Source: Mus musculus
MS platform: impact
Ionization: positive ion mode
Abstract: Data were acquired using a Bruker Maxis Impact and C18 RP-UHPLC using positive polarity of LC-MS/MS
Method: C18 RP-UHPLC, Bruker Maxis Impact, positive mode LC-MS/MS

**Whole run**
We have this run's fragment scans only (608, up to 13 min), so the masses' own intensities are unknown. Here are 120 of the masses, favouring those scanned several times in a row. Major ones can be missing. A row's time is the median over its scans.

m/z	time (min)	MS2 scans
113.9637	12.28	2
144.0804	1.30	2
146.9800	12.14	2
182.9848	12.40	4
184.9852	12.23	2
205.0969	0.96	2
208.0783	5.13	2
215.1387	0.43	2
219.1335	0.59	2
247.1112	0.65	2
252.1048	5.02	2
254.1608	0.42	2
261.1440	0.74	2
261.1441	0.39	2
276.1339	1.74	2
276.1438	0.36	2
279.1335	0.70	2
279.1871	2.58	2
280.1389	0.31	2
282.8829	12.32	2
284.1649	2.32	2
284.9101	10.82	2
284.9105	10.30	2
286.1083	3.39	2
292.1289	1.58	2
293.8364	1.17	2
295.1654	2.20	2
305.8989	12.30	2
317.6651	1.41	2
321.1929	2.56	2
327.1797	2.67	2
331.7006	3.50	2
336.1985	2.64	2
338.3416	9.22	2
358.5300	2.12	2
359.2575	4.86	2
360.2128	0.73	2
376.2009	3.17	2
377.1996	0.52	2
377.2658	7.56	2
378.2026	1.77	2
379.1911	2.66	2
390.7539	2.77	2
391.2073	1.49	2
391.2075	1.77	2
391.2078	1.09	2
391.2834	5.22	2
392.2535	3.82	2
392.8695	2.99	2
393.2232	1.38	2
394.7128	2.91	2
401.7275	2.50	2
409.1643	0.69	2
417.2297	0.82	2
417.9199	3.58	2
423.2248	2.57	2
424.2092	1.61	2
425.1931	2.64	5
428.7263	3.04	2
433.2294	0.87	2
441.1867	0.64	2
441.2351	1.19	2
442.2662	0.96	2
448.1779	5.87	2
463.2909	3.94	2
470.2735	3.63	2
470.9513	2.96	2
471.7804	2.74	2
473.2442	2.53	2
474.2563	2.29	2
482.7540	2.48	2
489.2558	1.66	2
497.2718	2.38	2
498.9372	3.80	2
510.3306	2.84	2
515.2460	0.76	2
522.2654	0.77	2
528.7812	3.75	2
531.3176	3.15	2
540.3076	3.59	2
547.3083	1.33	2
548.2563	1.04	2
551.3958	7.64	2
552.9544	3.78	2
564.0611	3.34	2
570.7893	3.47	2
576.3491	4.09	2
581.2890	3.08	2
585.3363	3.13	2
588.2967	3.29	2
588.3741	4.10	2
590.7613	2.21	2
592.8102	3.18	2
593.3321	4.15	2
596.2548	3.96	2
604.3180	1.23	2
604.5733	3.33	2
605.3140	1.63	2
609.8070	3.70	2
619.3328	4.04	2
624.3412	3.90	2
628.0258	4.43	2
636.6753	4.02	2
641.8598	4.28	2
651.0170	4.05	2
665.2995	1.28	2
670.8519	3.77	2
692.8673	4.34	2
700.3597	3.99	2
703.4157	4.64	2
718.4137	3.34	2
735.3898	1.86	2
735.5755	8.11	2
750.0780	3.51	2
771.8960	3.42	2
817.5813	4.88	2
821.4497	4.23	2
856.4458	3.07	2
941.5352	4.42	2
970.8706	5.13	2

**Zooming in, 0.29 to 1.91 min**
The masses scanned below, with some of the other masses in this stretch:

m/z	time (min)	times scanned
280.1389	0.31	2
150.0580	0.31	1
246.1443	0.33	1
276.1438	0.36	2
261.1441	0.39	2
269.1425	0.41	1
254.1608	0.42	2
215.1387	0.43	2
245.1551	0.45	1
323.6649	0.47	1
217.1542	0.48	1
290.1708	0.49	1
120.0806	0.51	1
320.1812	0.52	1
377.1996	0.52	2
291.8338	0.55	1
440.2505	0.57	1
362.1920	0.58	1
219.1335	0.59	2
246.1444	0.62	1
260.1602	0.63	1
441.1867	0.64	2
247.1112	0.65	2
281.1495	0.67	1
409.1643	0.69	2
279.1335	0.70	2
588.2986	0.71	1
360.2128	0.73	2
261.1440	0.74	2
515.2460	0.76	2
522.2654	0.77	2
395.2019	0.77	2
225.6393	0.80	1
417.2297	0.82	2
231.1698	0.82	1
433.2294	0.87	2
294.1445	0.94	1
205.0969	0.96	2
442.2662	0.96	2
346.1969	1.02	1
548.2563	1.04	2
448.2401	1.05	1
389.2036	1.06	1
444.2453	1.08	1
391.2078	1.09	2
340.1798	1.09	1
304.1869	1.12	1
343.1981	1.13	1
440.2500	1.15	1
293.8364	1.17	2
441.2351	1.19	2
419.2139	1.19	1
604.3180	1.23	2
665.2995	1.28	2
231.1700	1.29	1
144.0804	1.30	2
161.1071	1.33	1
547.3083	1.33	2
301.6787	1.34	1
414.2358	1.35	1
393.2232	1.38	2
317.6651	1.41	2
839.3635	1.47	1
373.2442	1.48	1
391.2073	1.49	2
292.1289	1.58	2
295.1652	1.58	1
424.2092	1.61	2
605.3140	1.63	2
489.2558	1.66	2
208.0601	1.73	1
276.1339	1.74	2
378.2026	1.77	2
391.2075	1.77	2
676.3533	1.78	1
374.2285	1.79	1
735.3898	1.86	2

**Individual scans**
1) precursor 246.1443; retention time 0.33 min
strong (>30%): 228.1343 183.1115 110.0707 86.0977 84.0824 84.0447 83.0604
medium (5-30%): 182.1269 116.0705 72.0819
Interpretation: Assigned ions: 110.0707 C5H8N3+, 84.0447 C4H6NO+. Likely formula C10H19N3O4 ([M+H]+, ion C10H20N3O4+). Estimated probability 0.91. Likely class: Carboxylic acids and derivatives.

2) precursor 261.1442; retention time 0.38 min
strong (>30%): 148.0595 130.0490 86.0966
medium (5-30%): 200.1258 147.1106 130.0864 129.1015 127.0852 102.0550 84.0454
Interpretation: Assigned product ions: 148.0595 C5H10NO4+, 130.0864 C6H12NO2+, 130.0490 C5H8NO3+, 129.1015 C6H13N2O+, 102.0550 C4H8NO2+, 86.0966 C5H12N+. Likely Leu-Glu, CC(C)CC(N)C(=O)NC(CCC(=O)O)C(=O)O or a close isomer (C11H20N2O5, [M+H]+). Estimated probability 0.84. Likely class: Carboxylic acids and derivatives.

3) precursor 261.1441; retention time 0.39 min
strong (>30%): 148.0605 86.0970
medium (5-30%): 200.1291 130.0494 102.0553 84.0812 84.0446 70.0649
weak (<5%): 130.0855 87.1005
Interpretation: Level 3: C11H20N2O5 | [M+H]+ | Leu-Glu or isomer | CC(C)CC(N)C(=O)NC(CCC(=O)O)C(=O)O. Belongs to Organic acids and derivatives / Carboxylic acids and derivatives.

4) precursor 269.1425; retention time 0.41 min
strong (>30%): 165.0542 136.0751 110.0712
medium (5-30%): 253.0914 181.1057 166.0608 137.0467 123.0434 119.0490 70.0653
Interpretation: Fragments with one fitting formula: 70.0653 C4H8N+.

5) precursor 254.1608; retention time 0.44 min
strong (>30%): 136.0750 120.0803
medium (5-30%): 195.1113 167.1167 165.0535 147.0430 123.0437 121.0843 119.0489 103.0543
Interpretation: Fragments with one fitting formula: 120.0803 C8H10N+. Commonly read as 120.0803 (phenylalanine immonium), though other structures fit.

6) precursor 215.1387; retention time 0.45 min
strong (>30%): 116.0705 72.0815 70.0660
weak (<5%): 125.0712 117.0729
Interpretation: Likely formula C10H18N2O3 ([M+H]+, ion C10H19N2O3+). Estimated probability 0.93. Likely class: Carboxylic acids and derivatives. A better scan would help confirm this.
Structure candidates for C10H18N2O3 [M+H]+, most likely first: H-Pro-Val-OH, CC(C)C(NC(=O)C1CCCN1)C(=O)O: 36%; none of these: 64%

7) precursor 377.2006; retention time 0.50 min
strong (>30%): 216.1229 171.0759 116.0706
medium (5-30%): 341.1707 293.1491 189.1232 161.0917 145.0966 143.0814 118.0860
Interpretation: Peaks explained: 216.1229 C10H18NO4+, 171.0759 C7H11N2O3+, 161.0917 C6H13N2O3+, 116.0706 C5H10NO2+. Best ion formula, uncertain: C15H29N4O7+. Estimated probability 0.66.
Structure candidates for C15H28N4O7 [M+H]+, most likely first: CC(NC(=O)C(NC(=O)C(N)CO)C(C)O)C(=O)NC(C(=O)O)C(C)C (in silico): 15%; none of these: 85%

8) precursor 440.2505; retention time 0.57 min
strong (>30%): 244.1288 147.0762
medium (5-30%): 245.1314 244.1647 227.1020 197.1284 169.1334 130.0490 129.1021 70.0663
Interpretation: Fragments: 244.1288 C10H18N3O4+, 147.0762 C5H11N2O3+, 129.1021 C6H13N2O+. Likely formula C20H33N5O6 ([M+H]+, ion C20H34N5O6+). Estimated probability 0.95.
Structure candidates for C20H33N5O6 [M+H]+, most likely first: CC(C)C(NC(=O)C1CCCN1)C(=O)N1CCCC1C(=O)NC(CCC(N)=O)C(=O)O (in silico): 24%; none of these: 76%

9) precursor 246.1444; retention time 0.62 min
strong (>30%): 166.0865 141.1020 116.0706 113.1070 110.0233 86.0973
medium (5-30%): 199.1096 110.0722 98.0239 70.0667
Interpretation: Assigned product ions: 166.0865 C9H12NO2+, 141.1020 C7H13N2O+, 116.0706 C5H10NO2+, 113.1070 C6H13N2+, 110.0233 C5H4NO2+, 98.0239 C4H4NO2+. [M+H]+ of C10H19N3O4; a weak lead is Asn-Leu, CC(C)CC(NC(=O)C(N)CC(N)=O)C(=O)O or something close to it. Estimated probability 0.55. Likely class: Carboxylic acids and derivatives.

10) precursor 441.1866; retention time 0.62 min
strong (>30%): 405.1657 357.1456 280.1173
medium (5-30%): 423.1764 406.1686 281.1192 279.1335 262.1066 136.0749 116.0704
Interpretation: Fragment formulas: 405.1657 C20H25N2O7+, 357.1456 C19H21N2O5+, 280.1173 C14H18NO5+. Likely formula C20H28N2O9 ([M+H]+, ion C20H29N2O9+). Estimated probability 0.96. Likely class: Carboxylic acids and derivatives.
Structure candidates for C20H28N2O9 [M+H]+, most likely first: O=C(CNC(Cc1ccc(O)cc1)C(=O)N1CCCC1C(=O)O)C(O)C(O)C(O)CO (in silico): 7%; O=C(O)C1CCCN1C(=O)C(Cc1ccc(O)cc1)NCC1(O)OC(CO)C(O)C1O (in silico): 6%; none of these: 87%

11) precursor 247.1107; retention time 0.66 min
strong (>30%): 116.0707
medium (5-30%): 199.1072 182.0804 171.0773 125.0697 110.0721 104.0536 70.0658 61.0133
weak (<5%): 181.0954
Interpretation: Likely Methionylproline, CSCCC(N)C(=O)N1CCCC1C(=O)O or a close isomer (C10H18N2O3S, [M+H]+). Estimated probability 0.72. Likely class: Carboxylic acids and derivatives. A better scan would help confirm this.

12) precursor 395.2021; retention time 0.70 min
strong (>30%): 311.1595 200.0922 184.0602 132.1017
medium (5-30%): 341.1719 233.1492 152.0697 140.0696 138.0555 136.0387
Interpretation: Losses from the precursor: C6H10O5 to 233.1492. Assigned product ions: 311.1595 C15H23N2O5+, 132.1017 C6H14NO2+. Likely formula C16H30N2O9 ([M+H]+, ion C16H31N2O9+). Estimated probability 0.74.
Structure candidates for C16H30N2O9 [M+H]+, most likely first: CC(C)CC(NC(=O)C(NCC(=O)C(O)C(O)C(O)CO)C(C)O)C(=O)O (in silico): 10%; none of these: 90%

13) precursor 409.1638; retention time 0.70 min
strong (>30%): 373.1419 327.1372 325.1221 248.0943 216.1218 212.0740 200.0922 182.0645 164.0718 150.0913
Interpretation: Losses from the precursor: 2 H2O to 373.1419. Fragments with one fitting formula: 150.0913 C9H12NO+.

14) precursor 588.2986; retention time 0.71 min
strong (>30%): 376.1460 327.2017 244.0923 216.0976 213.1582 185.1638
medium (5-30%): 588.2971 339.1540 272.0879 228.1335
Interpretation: Assigned ions: 376.1460 C13H22N5O8+, 339.1540 C16H23N2O6+, 244.0923 C9H14N3O5+, 228.1335 C10H18N3O3+, 185.1638 C10H21N2O+. Likely formula C24H41N7O10 ([M+H]+, ion C24H42N7O10+). Estimated probability 0.99. Likely class: Carboxylic acids and derivatives.

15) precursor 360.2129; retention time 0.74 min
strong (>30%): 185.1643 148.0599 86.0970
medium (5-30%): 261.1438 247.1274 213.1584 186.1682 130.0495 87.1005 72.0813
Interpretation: Likely formula C16H29N3O6 ([M+H]+, ion C16H30N3O6+). Estimated probability 0.98. Likely class: Polypeptides.
Structure candidates for C16H29N3O6 [M+H]+, most likely first: Leu-Val-Glu, CC(C)CC(N)C(=O)NC(C(=O)NC(CCC(=O)O)C(=O)O)C(C)C: 18%; Ile-Val-Glu, CCC(C)C(N)C(=O)NC(C(=O)NC(CCC(=O)O)C(=O)O)C(C)C: 9%; Val-Leu-Glu, CC(C)CC(NC(=O)C(N)C(C)C)C(=O)NC(CCC(=O)O)C(=O)O: 4%; none of these: 69%

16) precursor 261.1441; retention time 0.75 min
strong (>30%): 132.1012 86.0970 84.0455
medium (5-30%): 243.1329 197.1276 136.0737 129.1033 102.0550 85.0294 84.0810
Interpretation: Losses from the precursor: CH2O2 + H2O to 197.1276, C5H7NO3 to 132.1012. Fragment formulas: 132.1012 C6H14NO2+, 86.0970 C5H12N+. Likely formula C11H20N2O5 ([M+H]+, ion C11H21N2O5+). Estimated probability 1.00. Likely class: Carboxylic acids and derivatives.
Structure candidates for C11H20N2O5 [M+H]+, most likely first: Glu-Leu, CC(C)CC(NC(=O)C(N)CCC(=O)O)C(=O)O: 50%; glutamylisoleucine, CCC(C)C(NC(=O)C(N)CCC(=O)O)C(=O)O: 4%; none of these: 46%

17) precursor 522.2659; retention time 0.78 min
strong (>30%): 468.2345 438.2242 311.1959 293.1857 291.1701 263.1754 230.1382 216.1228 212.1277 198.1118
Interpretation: Losses from the precursor: 3 H2O to 468.2345. Likely formula C22H39N3O11 ([M+H]+, ion C22H40N3O11+). A better scan would help confirm this. Estimated probability 0.88.
Structure candidates for C22H39N3O11 [M+H]+, most likely first: CCC(C)C(NC(=O)C(NCC(=O)C(O)C(O)C(O)CO)C(C)C)C(=O)NC(CCC(=O)O)C(=O)O (in silico): 10%; CC(C)CC(NC(=O)C(NCC(=O)C(O)C(O)C(O)CO)C(C)C)C(=O)NC(CCC(=O)O)C(=O)O (in silico): 6%; none of these: 84%

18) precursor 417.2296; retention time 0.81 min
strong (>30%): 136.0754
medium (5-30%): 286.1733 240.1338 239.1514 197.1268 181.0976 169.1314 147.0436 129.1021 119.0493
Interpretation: Fragments with one fitting formula: 136.0754 C8H10NO+, 129.1021 C6H13N2O+. Commonly read as 136.0754 (tyrosine immonium), though other structures fit.

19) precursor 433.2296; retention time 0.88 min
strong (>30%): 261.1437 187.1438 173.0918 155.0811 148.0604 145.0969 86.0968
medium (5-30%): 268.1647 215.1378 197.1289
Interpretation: Fragments: 261.1437 C11H21N2O5+, 187.1438 C9H19N2O2+. Likely formula C18H32N4O8 ([M+H]+, ion C18H33N4O8+). Estimated probability 0.89. Likely class: Polypeptides.
Structure candidates for C18H32N4O8 [M+H]+, most likely first: CC(C)CC(NC(=O)C(NC(=O)C(C)N)C(C)O)C(=O)NC(CCC(=O)O)C(=O)O (in silico): 14%; none of these: 86%

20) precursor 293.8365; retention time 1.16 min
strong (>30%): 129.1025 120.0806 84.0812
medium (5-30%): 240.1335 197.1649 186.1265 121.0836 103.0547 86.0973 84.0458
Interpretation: Fragments with one fitting formula: 84.0812 C5H10N+. Commonly read as 84.0812 (lysine or pipecolate immonium), though other structures fit.

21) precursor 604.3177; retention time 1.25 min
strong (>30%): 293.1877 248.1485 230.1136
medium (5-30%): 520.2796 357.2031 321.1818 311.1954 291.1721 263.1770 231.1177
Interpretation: Assigned ions: 321.1818 C17H25N2O4+, 311.1954 C16H27N2O4+, 248.1485 C11H22NO5+, 230.1136 C9H16N3O4+. Likely formula C26H45N5O11 ([M+H]+, ion C26H46N5O11+). Estimated probability 0.78.

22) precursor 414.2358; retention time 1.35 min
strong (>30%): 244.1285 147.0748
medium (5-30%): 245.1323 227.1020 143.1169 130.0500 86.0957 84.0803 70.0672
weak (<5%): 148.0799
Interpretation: Fragments: 244.1285 C10H18N3O4+, 143.1169 C7H15N2O+. Likely formula C18H31N5O6 ([M+H]+, ion C18H32N5O6+). Estimated probability 0.97. Likely class: Polypeptides.
Structure candidates for C18H31N5O6 [M+H]+, most likely first: CC(C)CC(NC(=O)CN)C(=O)N1CCCC1C(=O)NC(CCC(N)=O)C(=O)O (in silico): 6%; CCC(C)C(NC(=O)CN)C(=O)N1CCCC1C(=O)NC(CCC(N)=O)C(=O)O (in silico): 5%; none of these: 89%

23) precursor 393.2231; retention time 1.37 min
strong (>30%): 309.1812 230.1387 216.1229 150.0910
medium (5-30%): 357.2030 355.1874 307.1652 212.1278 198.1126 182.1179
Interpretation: Assigned ions: 309.1812 C16H25N2O4+, 307.1652 C16H23N2O4+, 230.1387 C11H20NO4+, 216.1229 C10H18NO4+, 198.1126 C10H16NO3+, 150.0910 C9H12NO+. Likely formula C17H32N2O8 ([M+H]+, ion C17H33N2O8+). Estimated probability 0.96. Likely class: Carboxylic acids and derivatives.

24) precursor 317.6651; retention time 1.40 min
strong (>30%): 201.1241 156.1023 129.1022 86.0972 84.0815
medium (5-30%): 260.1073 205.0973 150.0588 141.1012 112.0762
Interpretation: Fragments with one fitting formula: 112.0762 C6H10NO+.

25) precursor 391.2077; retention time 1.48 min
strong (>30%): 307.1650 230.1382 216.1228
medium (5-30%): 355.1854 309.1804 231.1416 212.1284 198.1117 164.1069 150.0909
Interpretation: Assigned product ions: 355.1854 C17H27N2O6+, 309.1804 C16H25N2O4+, 307.1650 C16H23N2O4+, 230.1382 C11H20NO4+, 216.1228 C10H18NO4+, 150.0909 C9H12NO+. Likely formula C17H30N2O8 ([M+H]+, ion C17H31N2O8+). Estimated probability 0.91. Likely class: Carboxylic acids and derivatives.
Structure candidates for C17H30N2O8 [M+H]+, most likely first: CC(C)CC(NCC(=O)C(O)C(O)C(O)CO)C(=O)N1CCCC1C(=O)O (in silico): 17%; CCC(C)C(NCC(=O)C(O)C(O)C(O)CO)C(=O)N1CCCC1C(=O)O (in silico): 3%; none of these: 80%

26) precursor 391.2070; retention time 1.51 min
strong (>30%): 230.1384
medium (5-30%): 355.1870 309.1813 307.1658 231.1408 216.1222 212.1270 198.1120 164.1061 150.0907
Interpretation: Assigned ions: 355.1870 C17H27N2O6+, 309.1813 C16H25N2O4+, 307.1658 C16H23N2O4+, 230.1384 C11H20NO4+, 216.1222 C10H18NO4+, 150.0907 C9H12NO+. Likely formula C17H30N2O8 ([M+H]+, ion C17H31N2O8+). Estimated probability 0.97. Likely class: Carboxylic acids and derivatives.
Structure candidates for C17H30N2O8 [M+H]+, most likely first: CC(C)CC(NCC(=O)C(O)C(O)C(O)CO)C(=O)N1CCCC1C(=O)O (in silico): 12%; CCC(C)C(NCC(=O)C(O)C(O)C(O)CO)C(=O)N1CCCC1C(=O)O (in silico): 4%; none of these: 84%

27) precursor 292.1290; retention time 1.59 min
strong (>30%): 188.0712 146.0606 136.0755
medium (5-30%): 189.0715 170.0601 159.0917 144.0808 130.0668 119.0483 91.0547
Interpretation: Peaks explained: 188.0712 C11H10NO2+, 146.0606 C9H8NO+, 136.0755 C8H10NO+. Composition C14H18N3O4+; not identified further. Estimated probability 0.99. Likely class: Carboxylic acids and derivatives.

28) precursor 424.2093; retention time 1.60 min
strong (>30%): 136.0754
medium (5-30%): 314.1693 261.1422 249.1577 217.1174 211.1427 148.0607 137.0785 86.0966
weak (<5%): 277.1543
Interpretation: Peaks explained: 148.0607 C5H10NO4+, 136.0754 C8H10NO+, 86.0966 C5H12N+. Likely formula C20H29N3O7 ([M+H]+, ion C20H30N3O7+). Estimated probability 0.98.
Structure candidates for C20H29N3O7 [M+H]+, most likely first: Tyr-Leu-Glu, CC(C)CC(NC(=O)C(N)Cc1ccc(O)cc1)C(=O)NC(CCC(=O)O)C(=O)O: 49%; Tyr-Ile-Glu, CCC(C)C(NC(=O)C(N)Cc1ccc(O)cc1)C(=O)NC(CCC(=O)O)C(=O)O: 5%; none of these: 46%

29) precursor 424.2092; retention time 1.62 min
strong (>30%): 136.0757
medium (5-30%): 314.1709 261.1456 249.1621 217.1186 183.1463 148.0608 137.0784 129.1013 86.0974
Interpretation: Peaks explained: 217.1186 C9H17N2O4+, 136.0757 C8H10NO+. Likely formula C20H29N3O7 ([M+H]+, ion C20H30N3O7+). Estimated probability 0.96.
Structure candidates for C20H29N3O7 [M+H]+, most likely first: Tyr-Leu-Glu, CC(C)CC(NC(=O)C(N)Cc1ccc(O)cc1)C(=O)NC(CCC(=O)O)C(=O)O: 49%; Tyr-Ile-Glu, CCC(C)C(NC(=O)C(N)Cc1ccc(O)cc1)C(=O)NC(CCC(=O)O)C(=O)O: 5%; none of these: 46%

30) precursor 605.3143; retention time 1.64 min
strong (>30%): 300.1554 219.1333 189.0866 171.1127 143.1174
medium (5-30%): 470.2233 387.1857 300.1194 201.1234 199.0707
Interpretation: Fragment formulas: 300.1554 C13H22N3O5+, 300.1194 C12H18N3O6+, 219.1333 C9H19N2O4+, 189.0866 C7H13N2O4+, 171.1127 C8H15N2O2+, 143.1174 C7H15N2O+. Likely formula C25H44N6O11 ([M+H]+, ion C25H45N6O11+). Estimated probability 0.84.

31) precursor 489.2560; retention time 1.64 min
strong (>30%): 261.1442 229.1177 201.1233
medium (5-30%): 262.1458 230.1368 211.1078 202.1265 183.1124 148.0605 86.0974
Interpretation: Fragment formulas: 261.1442 C11H21N2O5+, 229.1177 C10H17N2O4+, 211.1078 C10H15N2O3+, 201.1233 C9H17N2O3+, 183.1124 C9H15N2O2+, 148.0605 C5H10NO4+. Likely formula C21H36N4O9 ([M+H]+, ion C21H37N4O9+). Estimated probability 0.98. Likely class: Polypeptides.
Structure candidates for C21H36N4O9 [M+H]+, most likely first: CC(C)CC(NC(=O)C(NC(=O)C(N)CCC(=O)O)C(C)C)C(=O)NC(CCC(=O)O)C(=O)O (in silico): 11%; none of these: 89%

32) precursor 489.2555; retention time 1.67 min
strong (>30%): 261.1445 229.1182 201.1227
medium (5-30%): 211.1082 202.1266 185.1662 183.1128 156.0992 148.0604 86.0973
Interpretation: Assigned product ions: 261.1445 C11H21N2O5+, 201.1227 C9H17N2O3+. Composition C21H37N4O9+; not identified further. Estimated probability 0.99. Likely class: Polypeptides.

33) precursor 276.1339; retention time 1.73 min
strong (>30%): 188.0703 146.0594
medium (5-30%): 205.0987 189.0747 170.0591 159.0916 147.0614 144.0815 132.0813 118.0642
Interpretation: Fragments: 188.0703 C11H10NO2+, 170.0591 C11H8NO+, 159.0916 C10H11N2+, 146.0594 C9H8NO+. Likely Alanyl-tryptophan, CC(N)C(=O)NC(Cc1c[nH]c2ccccc12)C(=O)O or a close isomer (C14H17N3O3, [M+H]+). Estimated probability 0.71. Likely class: Carboxylic acids and derivatives.

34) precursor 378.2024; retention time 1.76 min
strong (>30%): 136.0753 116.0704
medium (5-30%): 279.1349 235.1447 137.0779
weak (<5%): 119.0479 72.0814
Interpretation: Assigned ions: 136.0753 C8H10NO+, 116.0704 C5H10NO2+. Likely Tyr-Val-Pro, CC(C)C(NC(=O)C(N)Cc1ccc(O)cc1)C(=O)N1CCCC1C(=O)O or a close isomer (C19H27N3O5, [M+H]+). Estimated probability 0.79. Likely class: Carboxylic acids and derivatives.

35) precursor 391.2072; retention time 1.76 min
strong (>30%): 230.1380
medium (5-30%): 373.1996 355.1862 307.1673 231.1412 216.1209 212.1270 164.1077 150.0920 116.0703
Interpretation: Assigned product ions: 355.1862 C17H27N2O6+, 230.1380 C11H20NO4+, 212.1270 C11H18NO3+, 150.0920 C9H12NO+, 116.0703 C5H10NO2+. Likely formula C17H30N2O8 ([M+H]+, ion C17H31N2O8+). Estimated probability 0.92. Likely class: Carboxylic acids and derivatives.
Structure candidates for C17H30N2O8 [M+H]+, most likely first: CC(C)CC(NCC(=O)C(O)C(O)C(O)CO)C(=O)N1CCCC1C(=O)O (in silico): 17%; CCC(C)C(NCC(=O)C(O)C(O)C(O)CO)C(=O)N1CCCC1C(=O)O (in silico): 3%; none of these: 80%

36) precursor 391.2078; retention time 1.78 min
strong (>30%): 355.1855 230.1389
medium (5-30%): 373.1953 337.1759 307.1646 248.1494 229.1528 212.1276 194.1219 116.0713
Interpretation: Fragment formulas: 355.1855 C17H27N2O6+, 307.1646 C16H23N2O4+, 230.1389 C11H20NO4+. Likely formula C17H30N2O8 ([M+H]+, ion C17H31N2O8+). Estimated probability 0.93. Likely class: Carboxylic acids and derivatives.
Structure candidates for C17H30N2O8 [M+H]+, most likely first: CC(C)CC(NCC(=O)C(O)C(O)C(O)CO)C(=O)N1CCCC1C(=O)O (in silico): 17%; CCC(C)C(NCC(=O)C(O)C(O)C(O)CO)C(=O)N1CCCC1C(=O)O (in silico): 3%; none of these: 80%

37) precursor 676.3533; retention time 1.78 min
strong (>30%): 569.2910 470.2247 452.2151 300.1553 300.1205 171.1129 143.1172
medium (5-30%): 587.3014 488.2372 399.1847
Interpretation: Fragments: 470.2247 C20H32N5O8+, 171.1129 C8H15N2O2+. Likely formula C28H49N7O12 ([M+H]+, ion C28H50N7O12+). Estimated probability 0.97. Likely class: Carboxylic acids and derivatives.

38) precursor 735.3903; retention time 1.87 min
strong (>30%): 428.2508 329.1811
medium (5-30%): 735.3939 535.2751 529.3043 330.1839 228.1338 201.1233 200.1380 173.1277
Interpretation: Best ion formula, uncertain: C30H55N8O13+. Estimated probability 0.65.

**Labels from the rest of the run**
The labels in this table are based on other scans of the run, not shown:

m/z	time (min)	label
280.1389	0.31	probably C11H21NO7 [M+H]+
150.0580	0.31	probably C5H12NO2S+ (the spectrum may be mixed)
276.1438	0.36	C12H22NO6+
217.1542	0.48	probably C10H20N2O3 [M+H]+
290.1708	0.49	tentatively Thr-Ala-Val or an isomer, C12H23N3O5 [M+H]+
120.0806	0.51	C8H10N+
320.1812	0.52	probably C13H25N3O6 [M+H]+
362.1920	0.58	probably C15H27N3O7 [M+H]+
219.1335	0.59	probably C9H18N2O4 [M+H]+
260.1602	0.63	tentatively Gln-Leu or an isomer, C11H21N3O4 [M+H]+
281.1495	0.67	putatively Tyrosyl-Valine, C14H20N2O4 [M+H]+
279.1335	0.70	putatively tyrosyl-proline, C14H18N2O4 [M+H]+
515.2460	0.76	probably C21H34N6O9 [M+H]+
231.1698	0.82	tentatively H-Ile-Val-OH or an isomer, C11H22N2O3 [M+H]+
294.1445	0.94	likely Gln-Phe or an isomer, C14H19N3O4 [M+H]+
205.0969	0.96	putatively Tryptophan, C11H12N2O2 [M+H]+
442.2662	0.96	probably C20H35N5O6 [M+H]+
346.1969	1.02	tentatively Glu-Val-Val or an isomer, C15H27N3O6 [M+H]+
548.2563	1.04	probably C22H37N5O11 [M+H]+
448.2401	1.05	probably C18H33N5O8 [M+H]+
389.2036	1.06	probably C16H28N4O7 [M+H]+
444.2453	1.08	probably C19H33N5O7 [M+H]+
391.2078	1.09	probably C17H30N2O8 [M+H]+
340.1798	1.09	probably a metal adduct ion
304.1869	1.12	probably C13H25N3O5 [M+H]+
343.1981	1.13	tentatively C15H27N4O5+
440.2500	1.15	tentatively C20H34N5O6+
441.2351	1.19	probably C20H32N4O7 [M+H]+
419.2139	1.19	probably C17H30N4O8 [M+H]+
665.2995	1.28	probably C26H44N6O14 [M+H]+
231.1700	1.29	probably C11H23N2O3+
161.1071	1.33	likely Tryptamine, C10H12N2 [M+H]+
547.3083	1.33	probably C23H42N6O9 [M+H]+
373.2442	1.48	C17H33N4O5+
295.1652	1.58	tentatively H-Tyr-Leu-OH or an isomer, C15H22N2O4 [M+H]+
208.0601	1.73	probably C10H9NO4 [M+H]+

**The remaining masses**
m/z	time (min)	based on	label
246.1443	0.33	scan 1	probably C10H19N3O4 [M+H]+
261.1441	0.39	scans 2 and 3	likely Leu-Glu or an isomer, C11H20N2O5 [M+H]+
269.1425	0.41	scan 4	unknown
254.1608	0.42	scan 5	unknown
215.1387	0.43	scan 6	probably C10H18N2O3 [M+H]+
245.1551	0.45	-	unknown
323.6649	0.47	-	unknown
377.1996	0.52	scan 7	tentatively C15H29N4O7+
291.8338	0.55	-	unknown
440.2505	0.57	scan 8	probably C20H33N5O6 [M+H]+
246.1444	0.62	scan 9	tentatively Asn-Leu or an isomer, C10H19N3O4 [M+H]+
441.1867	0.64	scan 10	probably C20H28N2O9 [M+H]+
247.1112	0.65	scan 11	likely Methionylproline or an isomer, C10H18N2O3S [M+H]+
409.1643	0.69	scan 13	unknown
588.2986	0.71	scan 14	probably C24H41N7O10 [M+H]+
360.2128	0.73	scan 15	probably C16H29N3O6 [M+H]+
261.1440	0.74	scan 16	probably C11H20N2O5 [M+H]+
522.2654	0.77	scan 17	probably C22H39N3O11 [M+H]+
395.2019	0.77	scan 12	probably C16H30N2O9 [M+H]+
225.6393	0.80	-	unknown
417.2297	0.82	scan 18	unknown
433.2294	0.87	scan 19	probably C18H32N4O8 [M+H]+
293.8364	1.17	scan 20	unknown
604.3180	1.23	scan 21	probably C26H45N5O11 [M+H]+
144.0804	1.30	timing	probably [M+H-NH3]+ of the molecule that gives 161.1071 (likely Tryptamine)
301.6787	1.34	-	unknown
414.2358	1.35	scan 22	probably C18H31N5O6 [M+H]+
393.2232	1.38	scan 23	probably C17H32N2O8 [M+H]+
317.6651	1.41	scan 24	unknown
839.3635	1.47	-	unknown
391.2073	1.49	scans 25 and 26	probably C17H30N2O8 [M+H]+
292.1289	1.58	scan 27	C14H18N3O4+
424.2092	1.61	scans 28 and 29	probably C20H29N3O7 [M+H]+
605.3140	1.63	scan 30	probably C25H44N6O11 [M+H]+
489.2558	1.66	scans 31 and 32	probably C21H36N4O9 [M+H]+
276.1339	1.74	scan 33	likely Alanyl-tryptophan or an isomer, C14H17N3O3 [M+H]+
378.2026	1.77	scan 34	likely Tyr-Val-Pro or an isomer, C19H27N3O5 [M+H]+
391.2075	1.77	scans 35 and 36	probably C17H30N2O8 [M+H]+
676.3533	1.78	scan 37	probably C28H49N7O12 [M+H]+
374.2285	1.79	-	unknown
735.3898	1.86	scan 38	tentatively C30H55N8O13+

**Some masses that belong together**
- At 1.33 min, 2 masses probably come from one molecule, likely Tryptamine (C10H12N2): 161.1071 [M+H]+ and 144.0804 [M+H-NH3]+.